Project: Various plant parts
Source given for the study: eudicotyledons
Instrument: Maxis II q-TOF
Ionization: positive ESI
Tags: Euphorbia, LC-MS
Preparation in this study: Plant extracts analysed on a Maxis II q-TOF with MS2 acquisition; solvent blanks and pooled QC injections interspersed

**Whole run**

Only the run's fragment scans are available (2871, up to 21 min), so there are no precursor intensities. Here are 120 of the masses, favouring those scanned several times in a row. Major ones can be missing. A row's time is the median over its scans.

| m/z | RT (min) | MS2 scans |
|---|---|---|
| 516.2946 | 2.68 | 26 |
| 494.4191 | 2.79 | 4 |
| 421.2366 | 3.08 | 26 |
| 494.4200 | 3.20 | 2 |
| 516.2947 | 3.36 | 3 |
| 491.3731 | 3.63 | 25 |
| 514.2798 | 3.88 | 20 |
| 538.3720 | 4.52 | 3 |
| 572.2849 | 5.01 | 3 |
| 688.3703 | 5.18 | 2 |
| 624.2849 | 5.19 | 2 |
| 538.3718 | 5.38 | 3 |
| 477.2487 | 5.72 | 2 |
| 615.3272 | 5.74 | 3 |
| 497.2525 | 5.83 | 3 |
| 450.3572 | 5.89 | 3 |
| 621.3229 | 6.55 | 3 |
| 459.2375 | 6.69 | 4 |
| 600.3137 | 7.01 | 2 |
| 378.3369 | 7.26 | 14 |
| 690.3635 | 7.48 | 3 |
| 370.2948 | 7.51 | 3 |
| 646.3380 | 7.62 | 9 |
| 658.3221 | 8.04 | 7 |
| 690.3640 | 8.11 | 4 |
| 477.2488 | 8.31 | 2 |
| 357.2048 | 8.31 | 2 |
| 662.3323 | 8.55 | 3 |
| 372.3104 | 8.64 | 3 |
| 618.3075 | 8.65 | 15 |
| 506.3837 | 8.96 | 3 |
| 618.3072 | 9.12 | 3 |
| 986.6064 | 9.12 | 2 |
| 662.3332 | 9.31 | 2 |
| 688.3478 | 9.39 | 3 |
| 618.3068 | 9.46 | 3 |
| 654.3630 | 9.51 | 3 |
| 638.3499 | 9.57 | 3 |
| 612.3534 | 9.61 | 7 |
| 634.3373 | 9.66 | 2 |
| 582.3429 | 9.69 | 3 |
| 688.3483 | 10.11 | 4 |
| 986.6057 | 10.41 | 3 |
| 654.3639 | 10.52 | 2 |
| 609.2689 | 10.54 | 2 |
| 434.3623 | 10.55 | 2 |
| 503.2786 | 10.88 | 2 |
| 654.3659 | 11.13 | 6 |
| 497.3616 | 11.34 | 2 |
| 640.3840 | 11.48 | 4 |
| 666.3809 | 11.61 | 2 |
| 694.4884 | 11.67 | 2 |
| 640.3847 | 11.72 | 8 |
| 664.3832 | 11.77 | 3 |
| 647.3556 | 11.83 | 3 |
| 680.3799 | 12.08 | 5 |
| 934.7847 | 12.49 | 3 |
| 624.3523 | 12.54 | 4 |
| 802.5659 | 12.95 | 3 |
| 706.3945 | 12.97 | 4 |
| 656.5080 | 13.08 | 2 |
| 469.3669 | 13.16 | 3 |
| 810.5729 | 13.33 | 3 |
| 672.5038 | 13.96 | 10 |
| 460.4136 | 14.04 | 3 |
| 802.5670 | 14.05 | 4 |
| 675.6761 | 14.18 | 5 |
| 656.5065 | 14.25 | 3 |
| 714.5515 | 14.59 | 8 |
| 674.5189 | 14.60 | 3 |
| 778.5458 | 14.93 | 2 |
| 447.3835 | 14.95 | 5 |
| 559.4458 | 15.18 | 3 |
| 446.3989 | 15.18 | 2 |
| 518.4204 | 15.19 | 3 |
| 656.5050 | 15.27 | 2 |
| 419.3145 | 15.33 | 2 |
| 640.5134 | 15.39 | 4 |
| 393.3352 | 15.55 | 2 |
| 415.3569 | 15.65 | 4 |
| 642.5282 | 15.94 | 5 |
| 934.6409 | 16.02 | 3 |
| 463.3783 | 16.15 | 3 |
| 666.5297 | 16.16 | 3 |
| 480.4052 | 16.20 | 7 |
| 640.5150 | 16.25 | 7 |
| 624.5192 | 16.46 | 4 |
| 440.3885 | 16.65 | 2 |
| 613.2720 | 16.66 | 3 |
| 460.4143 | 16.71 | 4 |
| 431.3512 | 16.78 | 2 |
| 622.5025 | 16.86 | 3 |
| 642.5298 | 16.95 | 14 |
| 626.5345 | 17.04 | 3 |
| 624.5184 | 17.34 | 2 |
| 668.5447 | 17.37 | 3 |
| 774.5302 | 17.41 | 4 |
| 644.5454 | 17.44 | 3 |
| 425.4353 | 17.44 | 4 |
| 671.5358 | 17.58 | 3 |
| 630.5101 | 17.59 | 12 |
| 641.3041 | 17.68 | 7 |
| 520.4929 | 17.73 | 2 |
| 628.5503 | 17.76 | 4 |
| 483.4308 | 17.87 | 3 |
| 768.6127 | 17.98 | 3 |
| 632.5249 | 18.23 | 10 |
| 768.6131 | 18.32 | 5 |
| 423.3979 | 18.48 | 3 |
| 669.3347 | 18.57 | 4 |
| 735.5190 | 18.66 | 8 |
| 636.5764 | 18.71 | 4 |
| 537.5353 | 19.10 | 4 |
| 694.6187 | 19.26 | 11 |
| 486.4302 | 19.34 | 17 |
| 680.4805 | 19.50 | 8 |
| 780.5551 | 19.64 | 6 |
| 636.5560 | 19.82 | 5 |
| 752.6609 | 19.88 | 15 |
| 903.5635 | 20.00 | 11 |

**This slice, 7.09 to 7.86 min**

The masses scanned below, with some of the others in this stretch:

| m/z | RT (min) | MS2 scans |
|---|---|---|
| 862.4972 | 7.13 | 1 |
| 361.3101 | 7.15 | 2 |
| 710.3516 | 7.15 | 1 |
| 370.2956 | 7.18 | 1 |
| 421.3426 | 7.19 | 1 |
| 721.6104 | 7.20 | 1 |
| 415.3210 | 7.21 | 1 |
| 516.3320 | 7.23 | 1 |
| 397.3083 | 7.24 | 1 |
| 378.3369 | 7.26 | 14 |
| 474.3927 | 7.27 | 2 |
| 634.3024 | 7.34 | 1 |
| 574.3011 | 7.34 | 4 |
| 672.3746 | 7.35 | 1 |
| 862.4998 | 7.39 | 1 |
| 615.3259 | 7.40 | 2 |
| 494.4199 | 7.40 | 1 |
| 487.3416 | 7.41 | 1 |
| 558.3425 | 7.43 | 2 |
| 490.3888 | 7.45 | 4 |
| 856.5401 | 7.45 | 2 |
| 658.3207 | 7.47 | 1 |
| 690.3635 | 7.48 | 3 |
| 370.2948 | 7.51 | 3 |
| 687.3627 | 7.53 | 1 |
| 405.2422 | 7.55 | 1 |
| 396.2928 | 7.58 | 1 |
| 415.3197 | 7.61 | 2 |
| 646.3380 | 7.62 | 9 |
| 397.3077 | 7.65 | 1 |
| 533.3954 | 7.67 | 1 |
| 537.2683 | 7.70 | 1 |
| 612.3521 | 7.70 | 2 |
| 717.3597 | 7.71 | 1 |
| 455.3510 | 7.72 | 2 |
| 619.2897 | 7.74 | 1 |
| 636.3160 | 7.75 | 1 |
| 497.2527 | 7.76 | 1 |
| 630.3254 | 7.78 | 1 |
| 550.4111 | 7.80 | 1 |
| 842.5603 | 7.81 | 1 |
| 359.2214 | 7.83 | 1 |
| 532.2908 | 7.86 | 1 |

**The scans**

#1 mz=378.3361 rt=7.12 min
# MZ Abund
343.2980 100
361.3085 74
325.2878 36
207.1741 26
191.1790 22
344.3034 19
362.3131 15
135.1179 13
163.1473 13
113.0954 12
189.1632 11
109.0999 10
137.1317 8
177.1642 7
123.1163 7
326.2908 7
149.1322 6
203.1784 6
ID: C24H44NO2+; most likely C24H40O2 as [M+NH4]+. No structure assigned. (p = 0.97). Class: Steroids and steroid derivatives.
Annotated peaks: 361.3085: C24H41O2+ (NH3 lost) | 343.2980: C24H39O+ (H2O + NH3 lost) | 325.2878: C24H37+ (2 H2O + NH3 lost) | 207.1741: C14H23O+ (C10H21NO lost) | 203.1784: C15H23+ (C9H21NO2 lost) | 191.1790: C14H23+ (C10H21NO2 lost) | 189.1632: C14H21+ (C10H23NO2 lost) | 177.1642: C13H21+ | 163.1473: C12H19+ | 149.1322: C11H17+ | 137.1317: C10H17+ | 123.1163: C9H15+ | 113.0954: C7H13O+ | 109.0999: C8H13+
Chance of each structure for C24H40O2 [M+NH4]+: 14% Aglaiabbreviatin C, CC(=O)C1CCC2(C)C1CCC1C3(C)CCC(O)C(C)(C)C3CCC12C | 86% none of these

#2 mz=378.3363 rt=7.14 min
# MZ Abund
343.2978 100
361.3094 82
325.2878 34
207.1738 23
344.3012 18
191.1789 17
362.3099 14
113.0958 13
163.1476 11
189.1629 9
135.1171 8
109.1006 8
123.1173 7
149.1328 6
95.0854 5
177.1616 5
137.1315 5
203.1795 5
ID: C24H44NO2+; most likely C24H40O2 as [M+NH4]+. No structure assigned. (p = 0.97). Class: Steroids and steroid derivatives.
Annotated peaks: 361.3094: C24H41O2+ (NH3 lost) | 343.2978: C24H39O+ (H2O + NH3 lost) | 325.2878: C24H37+ (2 H2O + NH3 lost) | 207.1738: C14H23O+ (C10H21NO lost) | 203.1795: C15H23+ (C9H21NO2 lost) | 191.1789: C14H23+ (C10H21NO2 lost) | 189.1629: C14H21+ (C10H23NO2 lost) | 163.1476: C12H19+ | 149.1328: C11H17+ | 137.1315: C10H17+ | 135.1171: C10H15+ | 123.1173: C9H15+ | 113.0958: C7H13O+ | 109.1006: C8H13+ | 95.0854: C7H11+
Chance of each structure for C24H40O2 [M+NH4]+: 14% Aglaiabbreviatin C, CC(=O)C1CCC2(C)C1CCC1C3(C)CCC(O)C(C)(C)C3CCC12C | 86% none of these

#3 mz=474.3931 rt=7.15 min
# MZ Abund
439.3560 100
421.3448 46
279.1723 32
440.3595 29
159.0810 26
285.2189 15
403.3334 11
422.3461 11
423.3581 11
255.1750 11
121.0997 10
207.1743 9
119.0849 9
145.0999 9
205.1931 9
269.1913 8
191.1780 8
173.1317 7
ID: C30H52NO3+; most likely C30H48O3 as [M+NH4]+. No structure assigned. (p = 0.96).
Annotated peaks: 439.3560: C30H47O2+ (H2O + NH3 lost) | 421.3448: C30H45O+ (2 H2O + NH3 lost) | 403.3334: C30H43+ | 285.2189: C20H29O+ (C10H23NO2 lost) | 255.1750: C18H23O+ | 207.1743: C14H23O+ | 205.1931: C15H25+ | 191.1780: C14H23+ | 173.1317: C13H17+ | 145.0999: C11H13+ | 119.0849: C9H11+

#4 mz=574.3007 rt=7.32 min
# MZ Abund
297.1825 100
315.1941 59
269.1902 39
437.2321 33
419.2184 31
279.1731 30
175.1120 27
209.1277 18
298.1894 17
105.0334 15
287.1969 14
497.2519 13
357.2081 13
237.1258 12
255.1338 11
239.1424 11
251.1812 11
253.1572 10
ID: C31H44NO9+; most likely C31H40O9 as [M+NH4]+. No structure assigned. (p = 0.90).
Annotated peaks: 497.2519: C29H37O7+ (C2H7NO2 lost) | 437.2321: C27H33O5+ (C4H11NO4 lost) | 315.1941: C20H27O3+ | 297.1825: C20H25O2+ | 279.1731: C20H23O+ | 269.1902: C19H25O+ | 253.1572: C18H21O+ | 239.1424: C17H19O+ | 237.1258: C17H17O+ | 175.1120: C12H15O+ | 105.0334: C7H5O+

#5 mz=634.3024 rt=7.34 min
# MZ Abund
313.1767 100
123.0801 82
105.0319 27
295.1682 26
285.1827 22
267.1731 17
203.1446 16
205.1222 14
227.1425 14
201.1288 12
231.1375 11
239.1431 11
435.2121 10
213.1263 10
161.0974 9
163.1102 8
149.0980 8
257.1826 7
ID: C36H44NO9+; most likely C36H40O9 as [M+NH4]+. No structure assigned. (p = 0.95).
Annotated peaks: 313.1767: C20H25O3+ | 295.1682: C20H23O2+ | 285.1827: C19H25O2+ | 267.1731: C19H23O+ | 239.1431: C17H19O+ | 231.1375: C15H19O2+ | 227.1425: C16H19O+ | 213.1263: C15H17O+ | 205.1222: C13H17O2+ | 163.1102: C11H15O+ | 123.0801: C8H11O+

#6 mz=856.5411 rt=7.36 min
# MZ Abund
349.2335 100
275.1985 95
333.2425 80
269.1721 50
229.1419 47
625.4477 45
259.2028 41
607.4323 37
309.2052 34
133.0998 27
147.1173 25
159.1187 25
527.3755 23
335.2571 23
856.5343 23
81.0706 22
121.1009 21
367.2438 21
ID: Small ions: 147.1173 C11H15+, 81.0706 C6H9+. Formula: undetermined. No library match.

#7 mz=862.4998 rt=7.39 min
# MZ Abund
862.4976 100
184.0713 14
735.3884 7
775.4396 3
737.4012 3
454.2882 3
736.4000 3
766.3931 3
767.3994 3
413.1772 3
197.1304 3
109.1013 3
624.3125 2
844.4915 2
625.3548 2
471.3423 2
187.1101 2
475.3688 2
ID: Mass differences fit H2O to 844.4915. Small ions: 109.1013 C8H13+. Formula: undetermined. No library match.

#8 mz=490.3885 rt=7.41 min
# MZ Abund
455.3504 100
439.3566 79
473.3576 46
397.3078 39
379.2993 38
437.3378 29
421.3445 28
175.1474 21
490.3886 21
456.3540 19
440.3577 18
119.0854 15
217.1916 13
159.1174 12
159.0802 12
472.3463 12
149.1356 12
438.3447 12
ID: Tentative composition C30H52NO4+. A better scan would help confirm this. (p = 0.74).
Annotated peaks: 490.3886: precursor | 455.3504: C30H47O3+ (H2O + NH3 lost) | 437.3378: C30H45O2+ (2 H2O + NH3 lost) | 397.3078: C27H41O2+ | 379.2993: C27H39O+ | 175.1474: C13H19+ | 159.0802: C11H11O+ | 119.0854: C9H11+

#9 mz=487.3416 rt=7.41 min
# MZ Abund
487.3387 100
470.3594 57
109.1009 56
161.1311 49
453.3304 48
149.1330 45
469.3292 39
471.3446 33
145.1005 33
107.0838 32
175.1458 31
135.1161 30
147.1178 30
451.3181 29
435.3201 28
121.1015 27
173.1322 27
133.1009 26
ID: Ion formula C30H47O5+; adduct and structure open. (p = 0.98).
Annotated peaks: 487.3387: precursor | 469.3292: C30H45O4+ (H2O lost) | 451.3181: C30H43O3+ (2 H2O lost) | 173.1322: C13H17+ | 161.1311: C12H17+ | 149.1330: C11H17+ | 145.1005: C11H13+ | 135.1161: C10H15+ | 109.1009: C8H13+

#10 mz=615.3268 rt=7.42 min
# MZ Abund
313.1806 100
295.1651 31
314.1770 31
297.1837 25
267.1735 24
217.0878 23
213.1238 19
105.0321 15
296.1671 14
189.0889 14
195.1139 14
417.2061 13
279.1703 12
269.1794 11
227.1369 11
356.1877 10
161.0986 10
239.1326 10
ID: Tentative composition C33H47N2O9+. Another ion of the same compound would help confirm this. (p = 0.88).
Annotated peaks: 314.1770: C22H22N2+• | 297.1837: C20H25O2+ | 295.1651: C15H23N2O4+ | 279.1703: C15H23N2O3+ | 267.1735: C19H23O+ | 227.1369: C11H19N2O3+ | 217.0878: C16H11N+• | 213.1238: C10H17N2O3+ | 105.0321: C7H5O+

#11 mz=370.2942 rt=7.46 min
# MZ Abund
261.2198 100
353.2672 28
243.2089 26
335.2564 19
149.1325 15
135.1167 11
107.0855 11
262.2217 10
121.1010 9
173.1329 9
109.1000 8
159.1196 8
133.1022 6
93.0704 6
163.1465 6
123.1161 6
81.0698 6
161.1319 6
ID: C21H40NO4+; most likely C21H36O4 as [M+NH4]+. No structure assigned. (p = 1.00).
Annotated peaks: 353.2672: C21H37O4+ (NH3 lost) | 335.2564: C21H35O3+ (H2O + NH3 lost) | 261.2198: C18H29O+ | 243.2089: C18H27+ | 173.1329: C13H17+ | 163.1465: C12H19+ | 161.1319: C12H17+ | 149.1325: C11H17+ | 135.1167: C10H15+ | 123.1161: C9H15+ | 109.1000: C8H13+ | 107.0855: C8H11+ | 93.0704: C7H9+ | 81.0698: C6H9+

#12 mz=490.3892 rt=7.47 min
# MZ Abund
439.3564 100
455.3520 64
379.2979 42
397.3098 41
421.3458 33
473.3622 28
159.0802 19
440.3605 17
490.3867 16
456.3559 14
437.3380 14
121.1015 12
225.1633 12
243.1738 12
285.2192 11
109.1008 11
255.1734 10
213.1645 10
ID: Tentative composition C30H52NO4+. (p = 0.75).
Annotated peaks: 490.3867: precursor | 473.3622: C30H49O4+ (NH3 lost) | 455.3520: C30H47O3+ (H2O + NH3 lost) | 437.3380: C30H45O2+ (2 H2O + NH3 lost) | 397.3098: C27H41O2+ | 379.2979: C27H39O+ | 285.2192: C20H29O+ | 255.1734: C18H23O+ | 243.1738: C17H23O+ | 225.1633: C17H21+ | 159.0802: C11H11O+ | 109.1008: C8H13+

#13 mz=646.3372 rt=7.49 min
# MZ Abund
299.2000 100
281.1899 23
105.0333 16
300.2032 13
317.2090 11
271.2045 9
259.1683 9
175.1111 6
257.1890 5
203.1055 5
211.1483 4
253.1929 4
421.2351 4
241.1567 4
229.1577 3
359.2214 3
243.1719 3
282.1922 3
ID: Tentative composition C38H48NO8+. (p = 0.88).
Annotated peaks: 317.2090: C20H29O3+ | 299.2000: C20H27O2+ | 281.1899: C20H25O+ | 271.2045: C19H27O+ | 259.1683: C17H23O2+ | 257.1890: C18H25O+ | 253.1929: C19H25+ | 211.1483: C16H19+ | 203.1055: C13H15O2+ | 175.1111: C12H15O+ | 105.0333: C7H5O+

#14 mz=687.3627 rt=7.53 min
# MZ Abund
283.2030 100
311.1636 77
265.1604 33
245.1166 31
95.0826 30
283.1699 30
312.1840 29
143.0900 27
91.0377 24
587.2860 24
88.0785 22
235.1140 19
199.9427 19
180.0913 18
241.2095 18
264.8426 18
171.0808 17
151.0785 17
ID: Tentative composition C40H51N2O8+. Another ion of the same compound would help confirm this. (p = 0.86).
Annotated peaks: 312.1840: C19H24N2O2+• | 311.1636: C20H23O3+ | 283.2030: C20H27O+ | 283.1699: C19H23O2+ | 245.1166: C15H17O3+ | 171.0808: C12H11O+ | 91.0377: C3H7O3+

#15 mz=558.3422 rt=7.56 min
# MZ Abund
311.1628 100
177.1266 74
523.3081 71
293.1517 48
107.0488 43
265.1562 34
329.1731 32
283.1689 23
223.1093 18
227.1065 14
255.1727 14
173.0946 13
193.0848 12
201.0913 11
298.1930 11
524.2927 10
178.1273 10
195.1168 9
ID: C32H48NO7+; most likely C32H44O7 as [M+NH4]+. No structure assigned. (p = 0.92). Class: Prenol lipids.
Annotated peaks: 329.1731: C20H25O4+ | 311.1628: C20H23O3+ | 298.1930: C20H26O2+• | 293.1517: C20H21O2+ | 283.1689: C19H23O2+ | 265.1562: C19H21O+ | 255.1727: C18H23O+ | 227.1065: C15H15O2+ | 201.0913: C13H13O2+ | 195.1168: C15H15+ | 193.0848: C11H13O3+ | 177.1266: C12H17O+ | 173.0946: C12H13O+ | 107.0488: C7H7O+

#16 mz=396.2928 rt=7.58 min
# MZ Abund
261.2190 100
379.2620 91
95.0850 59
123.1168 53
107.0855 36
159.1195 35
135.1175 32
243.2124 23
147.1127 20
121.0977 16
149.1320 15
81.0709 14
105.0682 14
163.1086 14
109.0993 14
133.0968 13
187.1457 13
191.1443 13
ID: Small ions: 149.1320 C11H17+, 123.1168 C9H15+, 107.0855 C8H11+, 95.0850 C7H11+. Formula: undetermined. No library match.

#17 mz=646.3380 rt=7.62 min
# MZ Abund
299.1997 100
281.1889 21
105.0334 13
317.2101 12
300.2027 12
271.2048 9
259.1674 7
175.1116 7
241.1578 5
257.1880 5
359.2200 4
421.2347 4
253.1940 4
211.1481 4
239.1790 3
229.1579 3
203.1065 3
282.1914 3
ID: Tentative composition C38H48NO8+. (p = 0.88).
Annotated peaks: 421.2347: C27H33O4+ | 359.2200: C22H31O4+ | 317.2101: C20H29O3+ | 299.1997: C20H27O2+ | 281.1889: C20H25O+ | 271.2048: C19H27O+ | 259.1674: C17H23O2+ | 257.1880: C18H25O+ | 241.1578: C17H21O+ | 175.1116: C12H15O+ | 105.0334: C7H5O+

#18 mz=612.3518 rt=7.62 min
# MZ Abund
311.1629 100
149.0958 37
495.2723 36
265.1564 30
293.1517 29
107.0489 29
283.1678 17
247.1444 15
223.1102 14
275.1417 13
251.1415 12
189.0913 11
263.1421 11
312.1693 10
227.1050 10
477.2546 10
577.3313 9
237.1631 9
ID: C35H50NO8+; most likely C35H46O8 as [M+NH4]+. No structure assigned. (p = 0.91). Class: Prenol lipids.
Annotated peaks: 495.2723: C30H39O6+ (C5H11NO2 lost) | 311.1629: C20H23O3+ | 293.1517: C20H21O2+ | 283.1678: C19H23O2+ | 275.1417: C20H19O+ | 265.1564: C19H21O+ | 263.1421: C19H19O+ | 251.1415: C18H19O+ | 237.1631: C18H21+ | 227.1050: C15H15O2+ | 223.1102: C16H15O+ | 189.0913: C12H13O2+ | 149.0958: C10H13O+ | 107.0489: C7H7O+

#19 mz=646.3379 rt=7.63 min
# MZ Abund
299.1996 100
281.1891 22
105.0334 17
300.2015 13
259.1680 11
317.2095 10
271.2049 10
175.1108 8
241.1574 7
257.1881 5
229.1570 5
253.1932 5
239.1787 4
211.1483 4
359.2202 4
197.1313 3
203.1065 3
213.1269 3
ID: Tentative composition C38H48NO8+. (p = 0.88).
Annotated peaks: 317.2095: C20H29O3+ | 299.1996: C20H27O2+ | 281.1891: C20H25O+ | 271.2049: C19H27O+ | 259.1680: C17H23O2+ | 257.1881: C18H25O+ | 253.1932: C19H25+ | 241.1574: C17H21O+ | 239.1787: C18H23+ | 229.1570: C16H21O+ | 175.1108: C12H15O+ | 105.0334: C7H5O+

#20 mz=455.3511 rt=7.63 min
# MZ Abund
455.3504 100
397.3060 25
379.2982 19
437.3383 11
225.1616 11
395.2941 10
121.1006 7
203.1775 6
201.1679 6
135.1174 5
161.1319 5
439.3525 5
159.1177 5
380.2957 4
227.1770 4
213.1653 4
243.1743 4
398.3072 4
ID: C30H47O3+; most likely C30H46O3 as [M+H]+. No structure assigned. A better scan would help confirm this. (p = 0.76).
Annotated peaks: 455.3504: precursor | 437.3383: C30H45O2+ (H2O lost) | 395.2941: C27H39O2+ (C3H8O lost) | 379.2982: C27H39O+ (C3H8O2 lost) | 243.1743: C17H23O+ | 225.1616: C17H21+ | 203.1775: C15H23+ | 161.1319: C12H17+ | 135.1174: C10H15+

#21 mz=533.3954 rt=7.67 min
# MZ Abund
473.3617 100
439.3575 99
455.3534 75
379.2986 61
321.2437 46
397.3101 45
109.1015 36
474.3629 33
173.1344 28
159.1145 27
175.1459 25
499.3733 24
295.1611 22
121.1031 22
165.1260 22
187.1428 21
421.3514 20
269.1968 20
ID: Small ions: 109.1015 C8H13+. Formula: undetermined. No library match.

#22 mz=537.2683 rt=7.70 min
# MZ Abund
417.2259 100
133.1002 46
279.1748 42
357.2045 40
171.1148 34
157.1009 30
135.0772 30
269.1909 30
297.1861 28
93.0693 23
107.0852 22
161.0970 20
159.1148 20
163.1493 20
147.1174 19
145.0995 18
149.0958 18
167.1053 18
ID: Tentative composition C28H41O10+. (p = 0.57).
Annotated peaks: 417.2259: C24H33O6+ (C4H8O4 lost) | 357.2045: C22H29O4+ (C6H12O6 lost) | 279.1748: C20H23O+ | 167.1053: C10H15O2+ | 157.1009: C12H13+ | 149.0958: C10H13O+ | 147.1174: C11H15+ | 107.0852: C8H11+ | 93.0693: C7H9+

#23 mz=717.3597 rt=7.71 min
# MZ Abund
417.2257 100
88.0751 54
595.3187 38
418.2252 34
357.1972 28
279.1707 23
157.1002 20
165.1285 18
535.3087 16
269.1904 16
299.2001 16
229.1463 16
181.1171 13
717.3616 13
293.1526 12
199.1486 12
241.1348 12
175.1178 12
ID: Tentative composition C37H53N2O12+. Another ion of the same compound would help confirm this. (p = 0.73).
Annotated peaks: 717.3616: precursor | 595.3187: C30H47N2O10+ (C7H6O2 lost) | 535.3087: C26H47O11+ (C11H6N2O lost) | 418.2252: C16H36NO11+ | 417.2257: C24H33O6+ | 299.2001: C20H27O2+ | 293.1526: C20H21O2+ | 279.1707: C15H23N2O3+ | 269.1904: C19H25O+ | 229.1463: C15H19NO+• | 199.1486: C15H19+ | 181.1171: C6H17N2O4+ | 157.1002: C12H13+ | 88.0751: C4H10NO+

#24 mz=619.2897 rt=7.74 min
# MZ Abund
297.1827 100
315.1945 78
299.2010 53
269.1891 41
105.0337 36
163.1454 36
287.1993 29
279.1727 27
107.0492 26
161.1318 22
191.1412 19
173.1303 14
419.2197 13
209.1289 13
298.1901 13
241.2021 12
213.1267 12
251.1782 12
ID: Tentative composition C34H44NaO9+. Another ion of the same compound would help confirm this. (p = 0.51).
Annotated peaks: 315.1945: C20H27O3+ | 299.2010: C20H27O2+ | 287.1993: C19H27O2+ | 269.1891: C19H25O+ | 251.1782: C19H23+ | 213.1267: C15H17O+ | 161.1318: C12H17+ | 107.0492: C7H7O+ | 105.0337: C7H5O+

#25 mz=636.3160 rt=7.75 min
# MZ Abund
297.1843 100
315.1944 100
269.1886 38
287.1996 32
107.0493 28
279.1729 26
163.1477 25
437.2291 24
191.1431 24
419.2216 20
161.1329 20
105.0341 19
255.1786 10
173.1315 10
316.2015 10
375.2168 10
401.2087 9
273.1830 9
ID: C36H46NO9+; most likely C36H42O9 as [M+NH4]+. No structure assigned. (p = 1.00).
Annotated peaks: 437.2291: C27H33O5+ (C9H13NO4 lost) | 419.2216: C27H31O4+ | 401.2087: C27H29O3+ | 375.2168: C22H31O5+ | 316.2015: C20H28O3+• | 315.1944: C20H27O3+ | 297.1843: C20H25O2+ | 287.1996: C19H27O2+ | 279.1729: C20H23O+ | 273.1830: C18H25O2+ | 269.1886: C19H25O+ | 191.1431: C13H19O+ | 173.1315: C13H17+ | 163.1477: C12H19+ | 161.1329: C12H17+ | 107.0493: C7H7O+ | 105.0341: C7H5O+

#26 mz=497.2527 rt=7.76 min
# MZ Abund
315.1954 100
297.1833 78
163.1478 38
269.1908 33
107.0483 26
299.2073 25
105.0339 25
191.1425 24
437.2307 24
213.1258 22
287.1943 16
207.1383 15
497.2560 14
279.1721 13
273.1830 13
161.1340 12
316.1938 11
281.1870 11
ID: Ion formula C29H37O7+; adduct and structure open. (p = 1.00).
Annotated peaks: 497.2560: precursor | 437.2307: C27H33O5+ (C2H4O2 lost) | 315.1954: C20H27O3+ (C9H10O4 lost) | 297.1833: C20H25O2+ | 279.1721: C20H23O+ | 273.1830: C18H25O2+ | 213.1258: C15H17O+ | 207.1383: C13H19O2+ | 191.1425: C13H19O+ | 163.1478: C12H19+ | 107.0483: C7H7O+ | 105.0339: C7H5O+

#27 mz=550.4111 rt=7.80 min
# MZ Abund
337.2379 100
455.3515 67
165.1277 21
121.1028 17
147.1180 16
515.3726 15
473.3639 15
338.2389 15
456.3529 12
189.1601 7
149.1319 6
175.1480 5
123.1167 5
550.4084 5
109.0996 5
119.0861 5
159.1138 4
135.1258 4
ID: C32H56NO6+; most likely C32H52O6 as [M+NH4]+. No structure assigned. (p = 0.91).
Annotated peaks: 550.4084: precursor | 515.3726: C32H51O5+ (H2O + NH3 lost) | 473.3639: C30H49O4+ (C2H7NO2 lost) | 455.3515: C30H47O3+ | 337.2379: C20H33O4+ | 175.1480: C13H19+ | 165.1277: C11H17O+ | 149.1319: C11H17+ | 123.1167: C9H15+ | 119.0861: C9H11+

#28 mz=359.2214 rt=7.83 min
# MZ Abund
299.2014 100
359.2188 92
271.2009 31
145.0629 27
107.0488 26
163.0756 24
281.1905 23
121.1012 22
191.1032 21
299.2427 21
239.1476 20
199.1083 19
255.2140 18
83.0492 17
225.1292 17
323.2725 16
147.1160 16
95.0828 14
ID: Ion formula C22H31O4+; adduct and structure open.

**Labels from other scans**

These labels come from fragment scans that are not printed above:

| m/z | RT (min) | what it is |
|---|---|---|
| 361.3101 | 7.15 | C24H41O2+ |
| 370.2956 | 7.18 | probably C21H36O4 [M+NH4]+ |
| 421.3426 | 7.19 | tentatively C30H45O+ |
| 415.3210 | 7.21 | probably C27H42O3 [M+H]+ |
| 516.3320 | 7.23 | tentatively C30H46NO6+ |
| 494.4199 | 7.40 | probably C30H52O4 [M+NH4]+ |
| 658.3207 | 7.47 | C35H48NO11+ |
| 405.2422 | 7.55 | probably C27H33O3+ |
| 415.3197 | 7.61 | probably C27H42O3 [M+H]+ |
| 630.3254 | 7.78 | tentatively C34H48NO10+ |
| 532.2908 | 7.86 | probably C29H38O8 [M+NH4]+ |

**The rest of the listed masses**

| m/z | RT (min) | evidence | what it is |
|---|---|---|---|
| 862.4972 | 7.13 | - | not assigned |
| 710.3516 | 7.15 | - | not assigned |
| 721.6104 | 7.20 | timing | probably [2M+H]+ of the molecule that gives 378.3369 (C24H40O2) |
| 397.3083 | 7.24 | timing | probably [M+H-H2O]+ of the molecule that gives 415.3210 (C27H42O3) |
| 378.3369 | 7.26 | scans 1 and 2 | probably C24H40O2 [M+NH4]+ |
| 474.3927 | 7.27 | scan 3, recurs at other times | probably C30H48O3 [M+NH4]+ (perhaps background, or a peak's tail) |
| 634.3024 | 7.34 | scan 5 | probably C36H40O9 [M+NH4]+ |
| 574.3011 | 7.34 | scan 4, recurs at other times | probably C31H40O9 [M+NH4]+ (perhaps background, or a peak's tail) |
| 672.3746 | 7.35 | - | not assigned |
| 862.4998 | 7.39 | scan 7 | not assigned |
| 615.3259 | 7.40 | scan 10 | tentatively C33H47N2O9+ |
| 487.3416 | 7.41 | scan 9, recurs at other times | C30H47O5+ (perhaps background, or a peak's tail) |
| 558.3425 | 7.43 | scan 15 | probably C32H44O7 [M+NH4]+ |
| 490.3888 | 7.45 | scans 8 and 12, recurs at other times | tentatively C30H52NO4+ (perhaps background, or a peak's tail) |
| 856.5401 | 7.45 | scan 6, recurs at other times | not assigned (perhaps background, or a peak's tail) |
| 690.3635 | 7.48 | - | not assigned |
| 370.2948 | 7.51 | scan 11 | probably C21H36O4 [M+NH4]+ |
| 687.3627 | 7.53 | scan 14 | tentatively C40H51N2O8+ |
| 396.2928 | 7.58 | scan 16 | not assigned |
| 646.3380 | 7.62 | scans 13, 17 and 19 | tentatively C38H48NO8+ |
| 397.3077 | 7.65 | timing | probably [M+H-H2O]+ of the molecule that gives 415.3197 (C27H42O3) |
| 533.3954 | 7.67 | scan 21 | not assigned |
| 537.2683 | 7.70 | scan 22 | tentatively C28H41O10+ |
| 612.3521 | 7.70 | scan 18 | probably C35H46O8 [M+NH4]+ |
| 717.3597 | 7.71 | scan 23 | tentatively C37H53N2O12+ |
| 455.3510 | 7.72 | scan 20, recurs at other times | probably C30H46O3 [M+H]+ (perhaps background, or a peak's tail) |
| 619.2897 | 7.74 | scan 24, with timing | tentatively C34H44NaO9+, though it may just be [M+H]+ of the molecule that gives 636.3160 (C36H42O9) |
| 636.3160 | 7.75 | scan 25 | probably C36H42O9 [M+NH4]+ |
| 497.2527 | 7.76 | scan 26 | C29H37O7+ |
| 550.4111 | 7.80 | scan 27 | probably C32H52O6 [M+NH4]+ |
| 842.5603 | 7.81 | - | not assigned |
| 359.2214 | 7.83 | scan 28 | probably C22H31O4+ |

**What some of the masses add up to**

- At 7.21 min, 2 masses probably come from one molecule, C27H42O3: 415.3210 [M+H]+ and 397.3083 [M+H-H2O]+.
- At 7.26 min, 2 masses probably come from one molecule, C24H40O2: 378.3369 [M+NH4]+ and 721.6104 [2M+H]+.
- At 7.61 min, 2 masses probably come from one molecule, C27H42O3: 415.3197 [M+H]+ and 397.3077 [M+H-H2O]+.